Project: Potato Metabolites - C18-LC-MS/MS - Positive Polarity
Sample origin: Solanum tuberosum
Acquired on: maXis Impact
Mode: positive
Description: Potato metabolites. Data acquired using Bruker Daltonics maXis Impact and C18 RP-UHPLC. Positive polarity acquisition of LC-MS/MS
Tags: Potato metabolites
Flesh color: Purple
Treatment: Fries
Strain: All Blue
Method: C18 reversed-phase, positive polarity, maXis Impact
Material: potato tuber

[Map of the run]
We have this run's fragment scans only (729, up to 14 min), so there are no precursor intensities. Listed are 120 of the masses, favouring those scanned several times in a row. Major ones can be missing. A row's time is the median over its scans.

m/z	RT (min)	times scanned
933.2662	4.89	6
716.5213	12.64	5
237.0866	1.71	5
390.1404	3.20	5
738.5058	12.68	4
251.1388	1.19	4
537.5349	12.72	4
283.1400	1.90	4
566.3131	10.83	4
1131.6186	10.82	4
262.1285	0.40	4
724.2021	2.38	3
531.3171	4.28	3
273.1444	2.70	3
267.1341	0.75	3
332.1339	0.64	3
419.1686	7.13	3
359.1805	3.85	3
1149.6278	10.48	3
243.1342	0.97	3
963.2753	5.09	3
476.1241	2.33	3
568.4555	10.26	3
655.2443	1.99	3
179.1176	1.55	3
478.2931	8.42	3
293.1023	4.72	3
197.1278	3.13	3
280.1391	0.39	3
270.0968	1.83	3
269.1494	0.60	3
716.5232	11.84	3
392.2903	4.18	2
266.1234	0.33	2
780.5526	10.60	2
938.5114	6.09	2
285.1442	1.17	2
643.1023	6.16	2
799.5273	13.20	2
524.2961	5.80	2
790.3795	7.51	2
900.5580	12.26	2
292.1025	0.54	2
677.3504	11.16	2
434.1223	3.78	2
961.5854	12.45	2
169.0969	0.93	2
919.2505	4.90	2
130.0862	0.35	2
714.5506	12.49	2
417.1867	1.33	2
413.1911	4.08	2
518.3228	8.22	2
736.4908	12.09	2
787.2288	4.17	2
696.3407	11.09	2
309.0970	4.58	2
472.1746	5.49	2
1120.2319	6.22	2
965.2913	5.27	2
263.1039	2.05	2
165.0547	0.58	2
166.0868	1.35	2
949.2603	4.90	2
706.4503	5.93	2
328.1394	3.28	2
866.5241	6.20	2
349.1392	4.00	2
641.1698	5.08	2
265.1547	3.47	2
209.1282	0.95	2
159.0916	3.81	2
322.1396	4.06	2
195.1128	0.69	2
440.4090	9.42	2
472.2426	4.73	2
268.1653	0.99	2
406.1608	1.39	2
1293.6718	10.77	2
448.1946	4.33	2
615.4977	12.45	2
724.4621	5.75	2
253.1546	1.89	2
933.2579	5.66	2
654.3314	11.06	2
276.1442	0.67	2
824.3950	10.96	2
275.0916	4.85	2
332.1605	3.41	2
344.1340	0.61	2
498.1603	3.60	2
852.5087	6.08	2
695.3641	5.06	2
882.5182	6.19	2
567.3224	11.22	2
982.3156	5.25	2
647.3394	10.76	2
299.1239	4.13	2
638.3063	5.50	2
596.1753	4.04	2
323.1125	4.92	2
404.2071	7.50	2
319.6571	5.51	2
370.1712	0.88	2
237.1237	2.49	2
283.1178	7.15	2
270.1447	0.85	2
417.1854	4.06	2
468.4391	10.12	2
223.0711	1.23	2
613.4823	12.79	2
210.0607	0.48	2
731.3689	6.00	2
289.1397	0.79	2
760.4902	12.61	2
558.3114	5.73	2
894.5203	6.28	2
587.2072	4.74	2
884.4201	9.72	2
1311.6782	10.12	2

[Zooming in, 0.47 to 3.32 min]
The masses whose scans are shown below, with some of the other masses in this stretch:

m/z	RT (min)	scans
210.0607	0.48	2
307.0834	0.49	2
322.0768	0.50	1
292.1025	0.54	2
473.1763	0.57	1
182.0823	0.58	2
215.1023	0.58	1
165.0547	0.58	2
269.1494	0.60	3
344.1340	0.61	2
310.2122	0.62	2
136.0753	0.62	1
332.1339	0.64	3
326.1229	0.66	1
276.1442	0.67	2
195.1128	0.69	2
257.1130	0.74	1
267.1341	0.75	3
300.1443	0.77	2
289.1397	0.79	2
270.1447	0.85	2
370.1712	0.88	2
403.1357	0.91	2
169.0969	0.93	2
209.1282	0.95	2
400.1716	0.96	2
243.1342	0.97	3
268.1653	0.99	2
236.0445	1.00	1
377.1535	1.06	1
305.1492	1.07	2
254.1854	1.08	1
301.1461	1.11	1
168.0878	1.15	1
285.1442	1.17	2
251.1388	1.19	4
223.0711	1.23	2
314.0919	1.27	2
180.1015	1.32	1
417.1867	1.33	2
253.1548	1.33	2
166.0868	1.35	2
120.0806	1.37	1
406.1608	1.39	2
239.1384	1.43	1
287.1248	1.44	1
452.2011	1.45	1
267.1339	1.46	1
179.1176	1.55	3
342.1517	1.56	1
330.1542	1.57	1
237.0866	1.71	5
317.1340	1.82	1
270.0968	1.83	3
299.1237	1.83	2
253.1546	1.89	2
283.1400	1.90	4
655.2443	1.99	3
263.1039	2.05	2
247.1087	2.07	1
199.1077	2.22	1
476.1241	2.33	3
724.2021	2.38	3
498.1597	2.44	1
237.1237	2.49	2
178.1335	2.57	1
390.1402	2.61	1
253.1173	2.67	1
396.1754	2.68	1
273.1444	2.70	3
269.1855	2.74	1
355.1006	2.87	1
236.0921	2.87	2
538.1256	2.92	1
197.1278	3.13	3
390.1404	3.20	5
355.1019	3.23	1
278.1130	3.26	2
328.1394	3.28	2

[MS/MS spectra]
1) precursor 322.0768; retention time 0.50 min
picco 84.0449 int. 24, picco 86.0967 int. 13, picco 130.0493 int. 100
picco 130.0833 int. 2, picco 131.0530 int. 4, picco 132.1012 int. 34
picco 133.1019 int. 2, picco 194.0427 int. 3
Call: Ion C11H16NO10+, likely [M+H]+ of C11H15NO10; structure open. Confidence 0.99. Likely class: Carboxylic acids and derivatives.
Possible structures for C11H15NO10 [M+H]+ (probability): O=C(O)CCC(NC(=O)CC(O)(CC(=O)O)C(=O)O)C(=O)O (0.35); O=C(O)CCC(NC(=O)C(O)(CC(=O)O)CC(=O)O)C(=O)O (0.11); NC(CCC(=O)OC(=O)CC(O)(CC(=O)O)C(=O)O)C(=O)O (0.09); NC(CCC(=O)OC(CC(=O)O)(CC(=O)O)C(=O)O)C(=O)O (0.08); NC(CCC(=O)OC(C(=O)O)C(CC(=O)O)C(=O)O)C(=O)O (0.07); something else (0.30)
Peaks: m/z 130.0493 C5H8NO3+; m/z 86.0967 C5H12N+; m/z 84.0449 C4H6NO+

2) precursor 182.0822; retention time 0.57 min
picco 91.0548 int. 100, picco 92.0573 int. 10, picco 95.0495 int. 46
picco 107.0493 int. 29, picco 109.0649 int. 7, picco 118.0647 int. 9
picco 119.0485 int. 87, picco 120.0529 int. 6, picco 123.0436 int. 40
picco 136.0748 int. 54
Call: [M+H]+ of Tyrosine (C9H11NO3); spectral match. NC(Cc1ccc(O)cc1)C(=O)O Stereochemistry is not determined. (Carboxylic acids and derivatives).
Peaks: m/z 136.0748 C8H10NO+ tyrosine immonium; m/z 123.0436 C7H7O2+ (C2H5NO lost); m/z 119.0485 C8H7O+ (CH5NO2 lost); m/z 109.0649 C7H9O+ (C2H3NO2 lost); m/z 107.0493 C7H7O+ hydroxybenzyl; m/z 95.0495 C6H7O+ (C3H5NO2 lost); m/z 91.0548 C7H7+ benzyl/tropylium

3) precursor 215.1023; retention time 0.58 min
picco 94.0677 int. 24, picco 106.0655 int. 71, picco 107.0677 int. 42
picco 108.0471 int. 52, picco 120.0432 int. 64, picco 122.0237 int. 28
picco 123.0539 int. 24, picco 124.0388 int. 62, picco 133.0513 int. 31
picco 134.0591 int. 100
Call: Ion C9H15N2O4+, likely [M+H]+ of C9H14N2O4; structure open. Confidence 0.96.
Peaks: m/z 134.0591 C8H8NO+; m/z 133.0513 C8H7NO+•; m/z 124.0388 C6H6NO2+ (C3H9NO2 lost); m/z 123.0539 C6H7N2O+ (C3H8O3 lost); m/z 122.0237 C6H4NO2+; m/z 120.0432 C7H6NO+; m/z 106.0655 C7H8N+

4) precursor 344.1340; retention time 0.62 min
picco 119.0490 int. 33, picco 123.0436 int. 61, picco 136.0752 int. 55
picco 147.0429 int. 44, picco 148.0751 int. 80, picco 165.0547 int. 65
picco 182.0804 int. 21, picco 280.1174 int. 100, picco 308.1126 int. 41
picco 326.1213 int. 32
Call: Composition C15H22NO8+; not identified further. Confidence 1.00. Likely class: Carboxylic acids and derivatives.
Peaks: m/z 326.1213 C15H20NO7+ (H2O lost); m/z 308.1126 C15H18NO6+ (2 H2O lost); m/z 280.1174 C14H18NO5+ (CH2O2 + H2O lost); m/z 182.0804 C9H12NO3+; m/z 165.0547 C9H9O3+; m/z 148.0751 C9H10NO+; m/z 147.0429 C9H7O2+; m/z 136.0752 C8H10NO+; m/z 123.0436 C7H7O2+; m/z 119.0490 C8H7O+

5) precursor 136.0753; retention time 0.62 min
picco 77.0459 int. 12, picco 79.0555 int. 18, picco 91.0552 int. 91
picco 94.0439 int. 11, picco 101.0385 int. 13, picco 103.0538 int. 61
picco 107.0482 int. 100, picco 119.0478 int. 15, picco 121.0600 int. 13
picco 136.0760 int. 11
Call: Composition C8H10NO+; not identified further. May be an in-source fragment. Confidence 1.00.
Peaks: m/z 119.0478 C8H7O+ (NH3 lost); m/z 107.0482 C7H7O+ (CH3N lost); m/z 101.0385 C8H5+ (H2O + NH3 lost); m/z 91.0552 C7H7+ (CH3NO lost)

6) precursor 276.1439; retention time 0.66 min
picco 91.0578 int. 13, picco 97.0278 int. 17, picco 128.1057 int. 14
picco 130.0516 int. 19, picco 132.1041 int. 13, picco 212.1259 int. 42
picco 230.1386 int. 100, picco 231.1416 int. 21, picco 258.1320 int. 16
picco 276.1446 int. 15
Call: Composition C12H22NO6+; not identified further. Confidence 0.97. Likely class: Carboxylic acids and derivatives.
Peaks: m/z 276.1446 C12H22NO6+ (precursor); m/z 258.1320 C12H20NO5+ (H2O lost); m/z 230.1386 C11H20NO4+ (CH2O2 lost); m/z 128.1057 C7H14NO+; m/z 97.0278 C5H5O2+

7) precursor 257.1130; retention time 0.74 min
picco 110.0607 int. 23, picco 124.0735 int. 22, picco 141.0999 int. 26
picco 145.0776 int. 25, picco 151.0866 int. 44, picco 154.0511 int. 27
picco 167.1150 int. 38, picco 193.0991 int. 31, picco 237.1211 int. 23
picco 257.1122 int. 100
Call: Best ion formula, uncertain: C11H17N2O5+.

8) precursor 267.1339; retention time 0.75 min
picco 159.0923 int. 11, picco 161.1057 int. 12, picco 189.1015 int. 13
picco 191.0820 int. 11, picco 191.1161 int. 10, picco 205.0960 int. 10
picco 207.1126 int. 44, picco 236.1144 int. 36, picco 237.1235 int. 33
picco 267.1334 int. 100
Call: Ion C13H19N2O4+, likely [M+H]+ of C13H18N2O4; structure open. Confidence 0.75.
Peaks: m/z 267.1334 C13H19N2O4+ (precursor); m/z 237.1235 C12H17N2O3+ (CH2O lost); m/z 236.1144 C12H16N2O3+•; m/z 207.1126 C11H15N2O2+ (C2H4O2 lost); m/z 205.0960 C11H13N2O2+ (C2H6O2 lost); m/z 191.1161 C11H15N2O+ (C2H4O3 lost); m/z 191.0820 C10H11N2O2+ (C3H8O2 lost); m/z 189.1015 C11H13N2O+ (C2H6O3 lost); m/z 159.0923 C10H11N2+

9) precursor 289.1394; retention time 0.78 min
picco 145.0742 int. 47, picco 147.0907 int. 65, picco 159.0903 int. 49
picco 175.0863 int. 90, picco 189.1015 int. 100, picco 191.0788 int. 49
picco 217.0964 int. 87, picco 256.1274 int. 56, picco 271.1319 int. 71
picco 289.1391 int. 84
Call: Ion C12H21N2O6+, likely [M+H]+ of C12H20N2O6; structure open. Confidence 0.97. Likely class: Diazines.
Possible structures for C12H20N2O6 [M+H]+ (probability): 4-[6-(2,3,4-trihydroxybutyl)pyrazin-2-yl]butane-1,2,3-triol, OCC(O)C(O)Cc1cncc(CC(O)C(O)CO)n1 (0.09); 4-[5-(2,3,4-trihydroxybutyl)pyrazin-2-yl]butane-1,2,3-triol, OCC(O)C(O)Cc1cnc(CC(O)C(O)CO)cn1 (in silico) (0.06); something else (0.85)
Peaks: m/z 289.1391 C12H21N2O6+ (precursor); m/z 217.0964 C12H13N2O2+; m/z 189.1015 C11H13N2O+; m/z 175.0863 C10H11N2O+; m/z 159.0903 C10H11N2+; m/z 147.0907 C9H11N2+

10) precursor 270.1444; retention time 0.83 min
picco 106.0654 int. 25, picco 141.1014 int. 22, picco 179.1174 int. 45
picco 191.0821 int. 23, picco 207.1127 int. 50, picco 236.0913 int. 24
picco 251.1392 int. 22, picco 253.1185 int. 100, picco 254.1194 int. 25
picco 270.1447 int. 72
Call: Best ion formula, uncertain: C12H20N3O4+. Another ion of the same compound would help confirm this. Confidence 0.58.
Peaks: m/z 270.1447 C12H20N3O4+ (precursor); m/z 253.1185 C12H17N2O4+ (NH3 lost); m/z 207.1127 C11H15N2O2+ (CH5NO2 lost); m/z 191.0821 C10H11N2O2+; m/z 179.1174 C10H15N2O+ (C2H5NO3 lost); m/z 141.1014 C7H13N2O+; m/z 106.0654 C7H8N+

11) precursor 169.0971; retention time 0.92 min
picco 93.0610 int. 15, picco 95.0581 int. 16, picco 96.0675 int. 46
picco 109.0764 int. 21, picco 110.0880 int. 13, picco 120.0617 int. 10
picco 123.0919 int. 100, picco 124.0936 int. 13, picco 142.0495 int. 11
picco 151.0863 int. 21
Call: Ion C8H13N2O2+, likely [M+H]+ of C8H12N2O2; structure open. Confidence 0.98.
Peaks: m/z 151.0863 C8H11N2O+ (H2O lost); m/z 123.0919 C7H11N2+ (CH2O2 lost); m/z 109.0764 C6H9N2+ (C2H4O2 lost)

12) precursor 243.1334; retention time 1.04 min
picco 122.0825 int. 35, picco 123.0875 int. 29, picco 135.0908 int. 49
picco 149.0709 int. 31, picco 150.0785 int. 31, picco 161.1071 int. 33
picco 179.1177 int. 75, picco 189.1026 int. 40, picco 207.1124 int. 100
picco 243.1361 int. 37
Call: Ion C11H19N2O4+, likely [M+H]+ of C11H18N2O4; structure open. Confidence 0.90. Likely class: Diazines.
Peaks: m/z 243.1361 C11H19N2O4+ (precursor); m/z 207.1124 C11H15N2O2+ (2 H2O lost); m/z 189.1026 C11H13N2O+ (3 H2O lost); m/z 179.1177 C10H15N2O+ (CH2O2 + H2O lost); m/z 161.1071 C10H13N2+; m/z 150.0785 C8H10N2O+•; m/z 149.0709 C8H9N2O+; m/z 135.0908 C8H11N2+; m/z 122.0825 C7H10N2+•

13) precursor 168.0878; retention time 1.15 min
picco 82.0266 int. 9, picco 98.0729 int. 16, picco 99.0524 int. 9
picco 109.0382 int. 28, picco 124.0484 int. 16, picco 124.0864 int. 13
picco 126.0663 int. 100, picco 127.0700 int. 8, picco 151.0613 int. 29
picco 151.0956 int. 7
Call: Ion C6H10N5O+, likely [M+H]+ of C6H9N5O; structure open. Confidence 0.95. Likely class: Diazines.
Peaks: m/z 151.0613 C6H7N4O+ (NH3 lost); m/z 126.0663 C5H8N3O+ (CH2N2 lost)

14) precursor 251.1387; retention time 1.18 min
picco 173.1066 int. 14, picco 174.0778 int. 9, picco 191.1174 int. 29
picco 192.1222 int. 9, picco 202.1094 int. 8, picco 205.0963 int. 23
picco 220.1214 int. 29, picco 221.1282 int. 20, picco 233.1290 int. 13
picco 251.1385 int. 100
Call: Ion C13H19N2O3+, likely [M+H]+ of C13H18N2O3; structure open. Confidence 0.82.
Peaks: m/z 251.1385 C13H19N2O3+ (precursor); m/z 233.1290 C13H17N2O2+ (H2O lost); m/z 221.1282 C12H17N2O2+ (CH2O lost); m/z 220.1214 C12H16N2O2+•; m/z 205.0963 C11H13N2O2+ (C2H6O lost); m/z 202.1094 C12H14N2O+•; m/z 191.1174 C11H15N2O+ (C2H4O2 lost); m/z 174.0778 C10H10N2O+•; m/z 173.1066 C11H13N2+ (C2H6O3 lost)

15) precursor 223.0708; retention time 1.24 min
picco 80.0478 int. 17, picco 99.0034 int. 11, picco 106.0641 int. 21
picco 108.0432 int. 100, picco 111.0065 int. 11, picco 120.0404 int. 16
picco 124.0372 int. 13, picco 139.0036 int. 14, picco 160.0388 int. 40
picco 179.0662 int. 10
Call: Best ion formula, uncertain: C10H11N2O4+. Confidence 0.61.
Peaks: m/z 160.0388 C9H6NO2+ (CH5NO2 lost); m/z 111.0065 C5H3O3+; m/z 108.0432 C6H6NO+; m/z 106.0641 C7H8N+

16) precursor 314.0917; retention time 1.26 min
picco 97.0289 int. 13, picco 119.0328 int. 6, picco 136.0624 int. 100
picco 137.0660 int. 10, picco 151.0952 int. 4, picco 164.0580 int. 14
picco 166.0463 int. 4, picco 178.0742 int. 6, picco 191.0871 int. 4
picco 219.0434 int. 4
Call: C11H15N5O4S, [M+H]+: 5'-Deoxy-5'-(methylsulfinyl)adenosine or an isomer (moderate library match). CS(=O)CC1OC(n2cnc3c(N)ncnc32)C(O)C1O. Compound class: 5'-deoxyribonucleosides.
Peaks: m/z 164.0580 C8H8N2O2+•; m/z 136.0624 C5H6N5+; m/z 119.0328 C4H7O4+; m/z 97.0289 C5H5O2+

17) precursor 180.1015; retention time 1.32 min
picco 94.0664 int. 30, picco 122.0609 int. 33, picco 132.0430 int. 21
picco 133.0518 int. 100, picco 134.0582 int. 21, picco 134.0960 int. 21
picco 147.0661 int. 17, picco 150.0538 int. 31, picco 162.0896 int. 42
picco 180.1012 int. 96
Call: Ion C10H14NO2+, likely [M+H]+ of C10H13NO2; structure open. Confidence 0.90.
Peaks: m/z 180.1012 C10H14NO2+ (precursor); m/z 150.0538 C8H8NO2+ (C2H6 lost); m/z 134.0960 C9H12N+ (CH2O2 lost); m/z 133.0518 C8H7NO+•; m/z 132.0430 C8H6NO+; m/z 122.0609 C7H8NO+ (C3H6O lost)

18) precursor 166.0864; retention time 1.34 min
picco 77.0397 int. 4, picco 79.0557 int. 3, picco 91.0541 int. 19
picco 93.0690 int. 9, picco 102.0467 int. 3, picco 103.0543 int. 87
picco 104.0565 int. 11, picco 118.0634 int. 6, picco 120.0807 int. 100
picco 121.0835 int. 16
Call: Composition C9H12NO2+; not identified further. Confidence 1.00.
Peaks: m/z 120.0807 C8H10N+ (CH2O2 lost); m/z 103.0543 C8H7+ (CH5NO2 lost); m/z 93.0690 C7H9+ (C2H3NO2 lost); m/z 91.0541 C7H7+ (C2H5NO2 lost)

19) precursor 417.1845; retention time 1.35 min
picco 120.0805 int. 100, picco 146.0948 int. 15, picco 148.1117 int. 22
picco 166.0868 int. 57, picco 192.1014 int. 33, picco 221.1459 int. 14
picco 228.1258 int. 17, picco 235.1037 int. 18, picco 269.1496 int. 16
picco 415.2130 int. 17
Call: By mass alone: 148.1117 C10H14N+, 120.0805 C8H10N+. Often a marker: 120.0805 (phenylalanine immonium); isomers are possible.

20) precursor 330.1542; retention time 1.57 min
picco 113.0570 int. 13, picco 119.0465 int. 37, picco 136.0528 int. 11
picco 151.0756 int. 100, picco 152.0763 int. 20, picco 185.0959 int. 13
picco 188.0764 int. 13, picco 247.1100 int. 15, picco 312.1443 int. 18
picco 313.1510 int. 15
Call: Losses from the precursor: H2O to 312.1443.

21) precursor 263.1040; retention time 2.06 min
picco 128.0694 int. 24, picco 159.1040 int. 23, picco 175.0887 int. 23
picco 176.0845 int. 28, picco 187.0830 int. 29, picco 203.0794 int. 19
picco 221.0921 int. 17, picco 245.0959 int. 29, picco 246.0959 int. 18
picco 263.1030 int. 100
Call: Best ion formula, uncertain: C13H15N2O4+. This scan alone may not settle the call.

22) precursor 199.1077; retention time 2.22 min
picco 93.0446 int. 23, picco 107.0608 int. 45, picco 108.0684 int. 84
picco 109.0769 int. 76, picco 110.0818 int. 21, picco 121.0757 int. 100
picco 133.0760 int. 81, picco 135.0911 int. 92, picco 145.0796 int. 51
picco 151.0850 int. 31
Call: Ion C9H15N2O3+, likely [M+H]+ of C9H14N2O3; structure open. Confidence 0.96. Likely class: Diazines.
Possible structures for C9H14N2O3 [M+H]+ (probability): 2-Methyl-3-(2',3',4'-trihydroxybutyl)pyrazine, Cc1nccnc1CC(O)C(O)CO (0.36); 4-(6-methylpyrazin-2-yl)butane-1,2,3-triol, Cc1cncc(CC(O)C(O)CO)n1 (0.17); something else (0.47)
Peaks: m/z 135.0911 C8H11N2+ (CH2O2 + H2O lost); m/z 133.0760 C8H9N2+; m/z 121.0757 C7H9N2+ (C2H6O3 lost); m/z 109.0769 C6H9N2+ (C3H6O3 lost); m/z 108.0684 C6H8N2+•; m/z 107.0608 C6H7N2+ (C3H8O3 lost); m/z 93.0446 C5H5N2+

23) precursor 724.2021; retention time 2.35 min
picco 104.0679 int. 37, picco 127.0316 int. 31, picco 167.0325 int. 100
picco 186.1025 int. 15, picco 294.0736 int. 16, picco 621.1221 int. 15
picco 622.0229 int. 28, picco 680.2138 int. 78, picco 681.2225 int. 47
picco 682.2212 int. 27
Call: Losses from the precursor: CO2 to 680.2138.

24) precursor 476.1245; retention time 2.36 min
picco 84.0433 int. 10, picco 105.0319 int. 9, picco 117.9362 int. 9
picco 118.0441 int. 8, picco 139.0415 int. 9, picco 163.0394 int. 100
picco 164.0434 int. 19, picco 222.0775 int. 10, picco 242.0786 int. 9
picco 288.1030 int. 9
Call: Best ion formula, uncertain: C19H26NO11S+. This scan alone may not settle the call. Confidence 0.55.
Peaks: m/z 288.1030 C16H18NO2S+; m/z 163.0394 C9H7O3+; m/z 139.0415 C4H11O3S+; m/z 84.0433 C4H6NO+

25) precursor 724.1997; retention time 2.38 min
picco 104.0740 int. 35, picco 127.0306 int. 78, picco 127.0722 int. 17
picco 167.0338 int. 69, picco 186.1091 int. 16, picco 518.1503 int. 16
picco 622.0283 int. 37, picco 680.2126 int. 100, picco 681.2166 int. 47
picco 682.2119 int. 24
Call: Losses from the precursor: CO2 to 680.2126.

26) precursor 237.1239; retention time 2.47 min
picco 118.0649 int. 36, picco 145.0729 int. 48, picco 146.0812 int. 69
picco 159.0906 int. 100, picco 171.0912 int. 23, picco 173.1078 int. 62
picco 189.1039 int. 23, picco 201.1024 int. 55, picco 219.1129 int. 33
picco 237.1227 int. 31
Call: Ion C12H17N2O3+, likely [M+H]+ of C12H16N2O3; structure open. Confidence 0.76.
Peaks: m/z 237.1227 C12H17N2O3+ (precursor); m/z 219.1129 C12H15N2O2+ (H2O lost); m/z 201.1024 C12H13N2O+ (2 H2O lost); m/z 173.1078 C11H13N2+ (CH2O2 + H2O lost); m/z 171.0912 C11H11N2+; m/z 159.0906 C10H11N2+ (C2H6O3 lost); m/z 146.0812 C6H12NO3+ (C6H5N lost); m/z 118.0649 C8H8N+

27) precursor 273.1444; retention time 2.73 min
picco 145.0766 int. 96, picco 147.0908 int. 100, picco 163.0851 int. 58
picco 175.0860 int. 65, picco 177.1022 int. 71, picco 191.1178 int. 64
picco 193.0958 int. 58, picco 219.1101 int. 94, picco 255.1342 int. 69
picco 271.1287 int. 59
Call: Ion C12H21N2O5+, likely [M+H]+ of C12H20N2O5; structure open. Confidence 0.96. Likely class: Diazines.
Possible structures for C12H20N2O5 [M+H]+ (probability): 4-[5-(3,4-dihydroxybutyl)pyrazin-2-yl]butane-1,2,3-triol, OCC(O)CCc1cnc(CC(O)C(O)CO)cn1 (0.18); something else (0.82)
Peaks: m/z 255.1342 C12H19N2O4+ (H2O lost); m/z 193.0958 C10H13N2O2+; m/z 191.1178 C11H15N2O+; m/z 177.1022 C10H13N2O+; m/z 175.0860 C10H11N2O+; m/z 147.0908 C9H11N2+; m/z 145.0766 C9H9N2+

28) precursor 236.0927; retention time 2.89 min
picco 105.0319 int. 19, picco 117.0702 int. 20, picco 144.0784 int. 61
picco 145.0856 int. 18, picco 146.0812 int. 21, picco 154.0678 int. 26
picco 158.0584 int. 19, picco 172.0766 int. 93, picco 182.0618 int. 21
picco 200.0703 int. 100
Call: Ion C12H14NO4+, likely [M+H]+ of C12H13NO4; structure open.

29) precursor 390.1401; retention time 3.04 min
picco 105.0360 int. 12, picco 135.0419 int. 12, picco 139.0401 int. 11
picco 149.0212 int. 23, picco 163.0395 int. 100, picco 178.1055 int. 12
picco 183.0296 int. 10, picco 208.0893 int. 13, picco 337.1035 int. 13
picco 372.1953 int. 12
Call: Best ion formula, uncertain: C16H24NO10+. Confidence 0.57.
Peaks: m/z 208.0893 C15H12O+•; m/z 183.0296 C8H7O5+; m/z 163.0395 C9H7O3+

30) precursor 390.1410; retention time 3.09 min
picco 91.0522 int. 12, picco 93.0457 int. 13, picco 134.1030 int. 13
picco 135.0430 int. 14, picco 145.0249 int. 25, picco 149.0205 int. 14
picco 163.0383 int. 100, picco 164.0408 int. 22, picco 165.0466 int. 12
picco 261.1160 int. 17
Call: Composition C16H24NO10+; not identified further. This scan alone may not settle the call.

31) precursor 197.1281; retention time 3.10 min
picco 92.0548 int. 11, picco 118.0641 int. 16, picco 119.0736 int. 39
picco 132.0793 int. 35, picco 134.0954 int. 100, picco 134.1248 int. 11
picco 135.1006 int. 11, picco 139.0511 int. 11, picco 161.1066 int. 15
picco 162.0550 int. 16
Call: Best ion formula, uncertain: C10H17N2O2+. Confidence 0.83.
Peaks: m/z 161.1066 C10H13N2+ (2 H2O lost); m/z 139.0511 C6H7N2O2+ (C4H10 lost); m/z 134.0954 C9H12N+ (CH5NO2 lost); m/z 119.0736 C8H9N+•; m/z 118.0641 C8H8N+

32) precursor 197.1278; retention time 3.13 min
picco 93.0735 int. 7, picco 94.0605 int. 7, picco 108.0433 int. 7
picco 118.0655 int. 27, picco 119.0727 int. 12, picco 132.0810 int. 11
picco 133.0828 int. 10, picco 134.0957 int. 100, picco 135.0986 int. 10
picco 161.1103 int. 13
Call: Ion C10H17N2O2+, likely [M+H]+ of C10H16N2O2; structure open. Confidence 0.74.
Peaks: m/z 134.0957 C9H12N+ (CH5NO2 lost); m/z 132.0810 C9H10N+; m/z 119.0727 C8H9N+•; m/z 118.0655 C8H8N+; m/z 108.0433 C6H6NO+ (C4H11NO lost)

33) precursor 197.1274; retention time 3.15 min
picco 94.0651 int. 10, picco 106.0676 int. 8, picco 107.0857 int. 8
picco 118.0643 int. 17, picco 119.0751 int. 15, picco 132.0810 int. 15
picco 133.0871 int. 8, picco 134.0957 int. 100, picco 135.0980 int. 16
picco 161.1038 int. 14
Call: Composition C10H17N2O2+; not identified further. Confidence 0.93.
Peaks: m/z 134.0957 C9H12N+ (CH5NO2 lost); m/z 132.0810 C9H10N+; m/z 118.0643 C8H8N+; m/z 107.0857 C8H11+ (C2H6N2O2 lost); m/z 94.0651 C6H8N+

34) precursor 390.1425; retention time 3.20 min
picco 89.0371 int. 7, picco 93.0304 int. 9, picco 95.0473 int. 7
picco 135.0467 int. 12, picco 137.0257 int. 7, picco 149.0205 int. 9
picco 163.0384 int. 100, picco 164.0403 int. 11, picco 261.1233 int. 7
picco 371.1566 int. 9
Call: Ion C16H24NO10+, likely [M+NH4]+ of C16H20O10; structure open. This scan alone may not settle the call. Confidence 0.74.
Peaks: m/z 163.0384 C9H7O3+

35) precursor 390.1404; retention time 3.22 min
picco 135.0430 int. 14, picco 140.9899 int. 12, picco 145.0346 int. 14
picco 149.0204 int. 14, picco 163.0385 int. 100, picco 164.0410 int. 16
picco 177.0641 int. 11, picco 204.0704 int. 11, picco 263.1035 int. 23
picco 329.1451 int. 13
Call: Ion C16H24NO10+, likely [M+NH4]+ of C16H20O10; structure open. This scan alone may not settle the call. Confidence 0.75.
Peaks: m/z 329.1451 C15H23NO7+•; m/z 163.0385 C9H7O3+; m/z 135.0430 C8H7O2+

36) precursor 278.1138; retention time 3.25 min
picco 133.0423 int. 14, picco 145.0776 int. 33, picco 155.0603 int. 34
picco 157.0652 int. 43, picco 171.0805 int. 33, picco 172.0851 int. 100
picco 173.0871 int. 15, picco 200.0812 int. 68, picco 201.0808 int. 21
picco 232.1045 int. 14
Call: Ion C13H16N3O4+, likely [M+H]+ of C13H15N3O4; structure open. Confidence 0.82.
Possible structures for C13H15N3O4 [M+H]+ (probability): CC(=O)NC(C(=O)O)C(O)c1cc(C)c2[nH]ncc2c1 (in silico) (0.09); CC(=O)NC(Cc1cc(C)c2[nH]ncc2c1O)C(=O)O (in silico) (0.03); something else (0.88)
Peaks: m/z 200.0812 C11H10N3O+ (C2H6O3 lost); m/z 171.0805 C12H11O+; m/z 157.0652 C11H9O+; m/z 155.0603 C10H7N2+

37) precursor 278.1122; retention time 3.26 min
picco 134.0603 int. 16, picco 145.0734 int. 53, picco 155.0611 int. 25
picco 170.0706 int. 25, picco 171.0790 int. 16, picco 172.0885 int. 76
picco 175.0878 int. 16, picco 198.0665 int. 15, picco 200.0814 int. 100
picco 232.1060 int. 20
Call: Ion C13H16N3O4+, likely [M+H]+ of C13H15N3O4; structure open. This scan alone may not settle the call. Confidence 0.76.
Peaks: m/z 232.1060 C12H14N3O2+ (CH2O2 lost); m/z 200.0814 C11H10N3O+ (C2H6O3 lost); m/z 198.0665 C11H8N3O+; m/z 172.0885 C12H12O+•; m/z 170.0706 C10H8N3+; m/z 155.0611 C10H7N2+; m/z 134.0603 C8H8NO+

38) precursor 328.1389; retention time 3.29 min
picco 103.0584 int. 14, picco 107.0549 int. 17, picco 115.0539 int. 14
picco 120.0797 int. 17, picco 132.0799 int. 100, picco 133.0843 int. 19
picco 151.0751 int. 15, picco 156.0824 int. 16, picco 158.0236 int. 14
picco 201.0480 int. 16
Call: By mass alone: 115.0539 C9H7+.

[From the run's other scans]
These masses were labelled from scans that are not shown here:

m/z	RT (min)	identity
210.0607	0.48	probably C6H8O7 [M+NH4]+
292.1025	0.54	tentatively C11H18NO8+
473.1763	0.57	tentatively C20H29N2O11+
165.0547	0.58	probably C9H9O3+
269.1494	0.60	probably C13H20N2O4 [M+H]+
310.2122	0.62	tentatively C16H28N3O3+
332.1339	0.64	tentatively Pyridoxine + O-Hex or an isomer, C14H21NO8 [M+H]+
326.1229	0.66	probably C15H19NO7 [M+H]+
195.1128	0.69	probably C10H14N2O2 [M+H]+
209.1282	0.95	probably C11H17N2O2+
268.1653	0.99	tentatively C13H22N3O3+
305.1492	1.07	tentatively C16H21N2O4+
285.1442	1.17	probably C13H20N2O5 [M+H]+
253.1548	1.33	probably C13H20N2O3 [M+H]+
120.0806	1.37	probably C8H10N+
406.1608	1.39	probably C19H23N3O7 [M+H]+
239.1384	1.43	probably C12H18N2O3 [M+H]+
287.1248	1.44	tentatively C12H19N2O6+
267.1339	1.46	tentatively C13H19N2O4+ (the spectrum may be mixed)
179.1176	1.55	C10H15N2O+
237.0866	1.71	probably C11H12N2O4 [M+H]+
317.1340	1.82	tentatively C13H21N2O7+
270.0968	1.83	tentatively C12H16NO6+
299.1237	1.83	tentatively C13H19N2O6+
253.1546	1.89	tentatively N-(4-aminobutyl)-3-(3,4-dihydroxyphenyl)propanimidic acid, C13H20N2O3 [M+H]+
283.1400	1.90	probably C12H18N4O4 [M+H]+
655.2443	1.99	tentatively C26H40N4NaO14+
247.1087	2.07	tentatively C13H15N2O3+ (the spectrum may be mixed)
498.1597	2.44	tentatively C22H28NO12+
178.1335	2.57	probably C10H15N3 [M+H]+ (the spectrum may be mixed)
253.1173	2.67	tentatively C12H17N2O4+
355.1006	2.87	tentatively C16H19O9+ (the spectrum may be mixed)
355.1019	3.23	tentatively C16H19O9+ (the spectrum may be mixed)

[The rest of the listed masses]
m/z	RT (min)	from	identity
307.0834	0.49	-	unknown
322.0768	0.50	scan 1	probably C11H15NO10 [M+H]+
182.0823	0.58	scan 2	putatively Tyrosine, C9H11NO3 [M+H]+
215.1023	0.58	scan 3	probably C9H14N2O4 [M+H]+
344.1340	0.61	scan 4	C15H22NO8+
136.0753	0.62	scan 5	C8H10NO+
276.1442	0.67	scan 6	C12H22NO6+
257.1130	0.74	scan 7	tentatively C11H17N2O5+
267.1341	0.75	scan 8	probably C13H18N2O4 [M+H]+
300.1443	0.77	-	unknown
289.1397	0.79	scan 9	probably C12H20N2O6 [M+H]+
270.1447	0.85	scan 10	tentatively C12H20N3O4+
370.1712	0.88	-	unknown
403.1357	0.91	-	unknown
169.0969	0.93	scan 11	probably C8H12N2O2 [M+H]+
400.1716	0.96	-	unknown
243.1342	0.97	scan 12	probably C11H18N2O4 [M+H]+
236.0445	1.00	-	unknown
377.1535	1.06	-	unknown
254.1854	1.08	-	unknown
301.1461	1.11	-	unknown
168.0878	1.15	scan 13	probably C6H9N5O [M+H]+
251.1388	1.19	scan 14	probably C13H18N2O3 [M+H]+
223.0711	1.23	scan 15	tentatively C10H11N2O4+
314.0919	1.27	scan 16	tentatively 5'-Deoxy-5'-(methylsulfinyl)adenosine or an isomer, C11H15N5O4S [M+H]+
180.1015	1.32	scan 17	probably C10H13NO2 [M+H]+
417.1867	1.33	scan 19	unknown
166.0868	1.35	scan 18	C9H12NO2+
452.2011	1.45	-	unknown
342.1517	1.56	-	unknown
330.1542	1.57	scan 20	unknown
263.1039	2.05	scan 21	tentatively C13H15N2O4+
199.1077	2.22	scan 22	probably C9H14N2O3 [M+H]+
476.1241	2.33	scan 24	tentatively C19H26NO11S+
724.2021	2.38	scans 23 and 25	unknown
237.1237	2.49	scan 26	probably C12H16N2O3 [M+H]+
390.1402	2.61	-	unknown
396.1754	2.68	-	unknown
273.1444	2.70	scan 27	probably C12H20N2O5 [M+H]+
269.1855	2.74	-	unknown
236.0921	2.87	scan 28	probably C12H13NO4 [M+H]+
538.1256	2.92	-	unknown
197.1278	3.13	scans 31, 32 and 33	probably C10H16N2O2 [M+H]+
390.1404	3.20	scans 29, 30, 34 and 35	probably C16H20O10 [M+NH4]+
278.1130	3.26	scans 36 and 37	probably C13H15N3O4 [M+H]+
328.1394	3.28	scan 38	unknown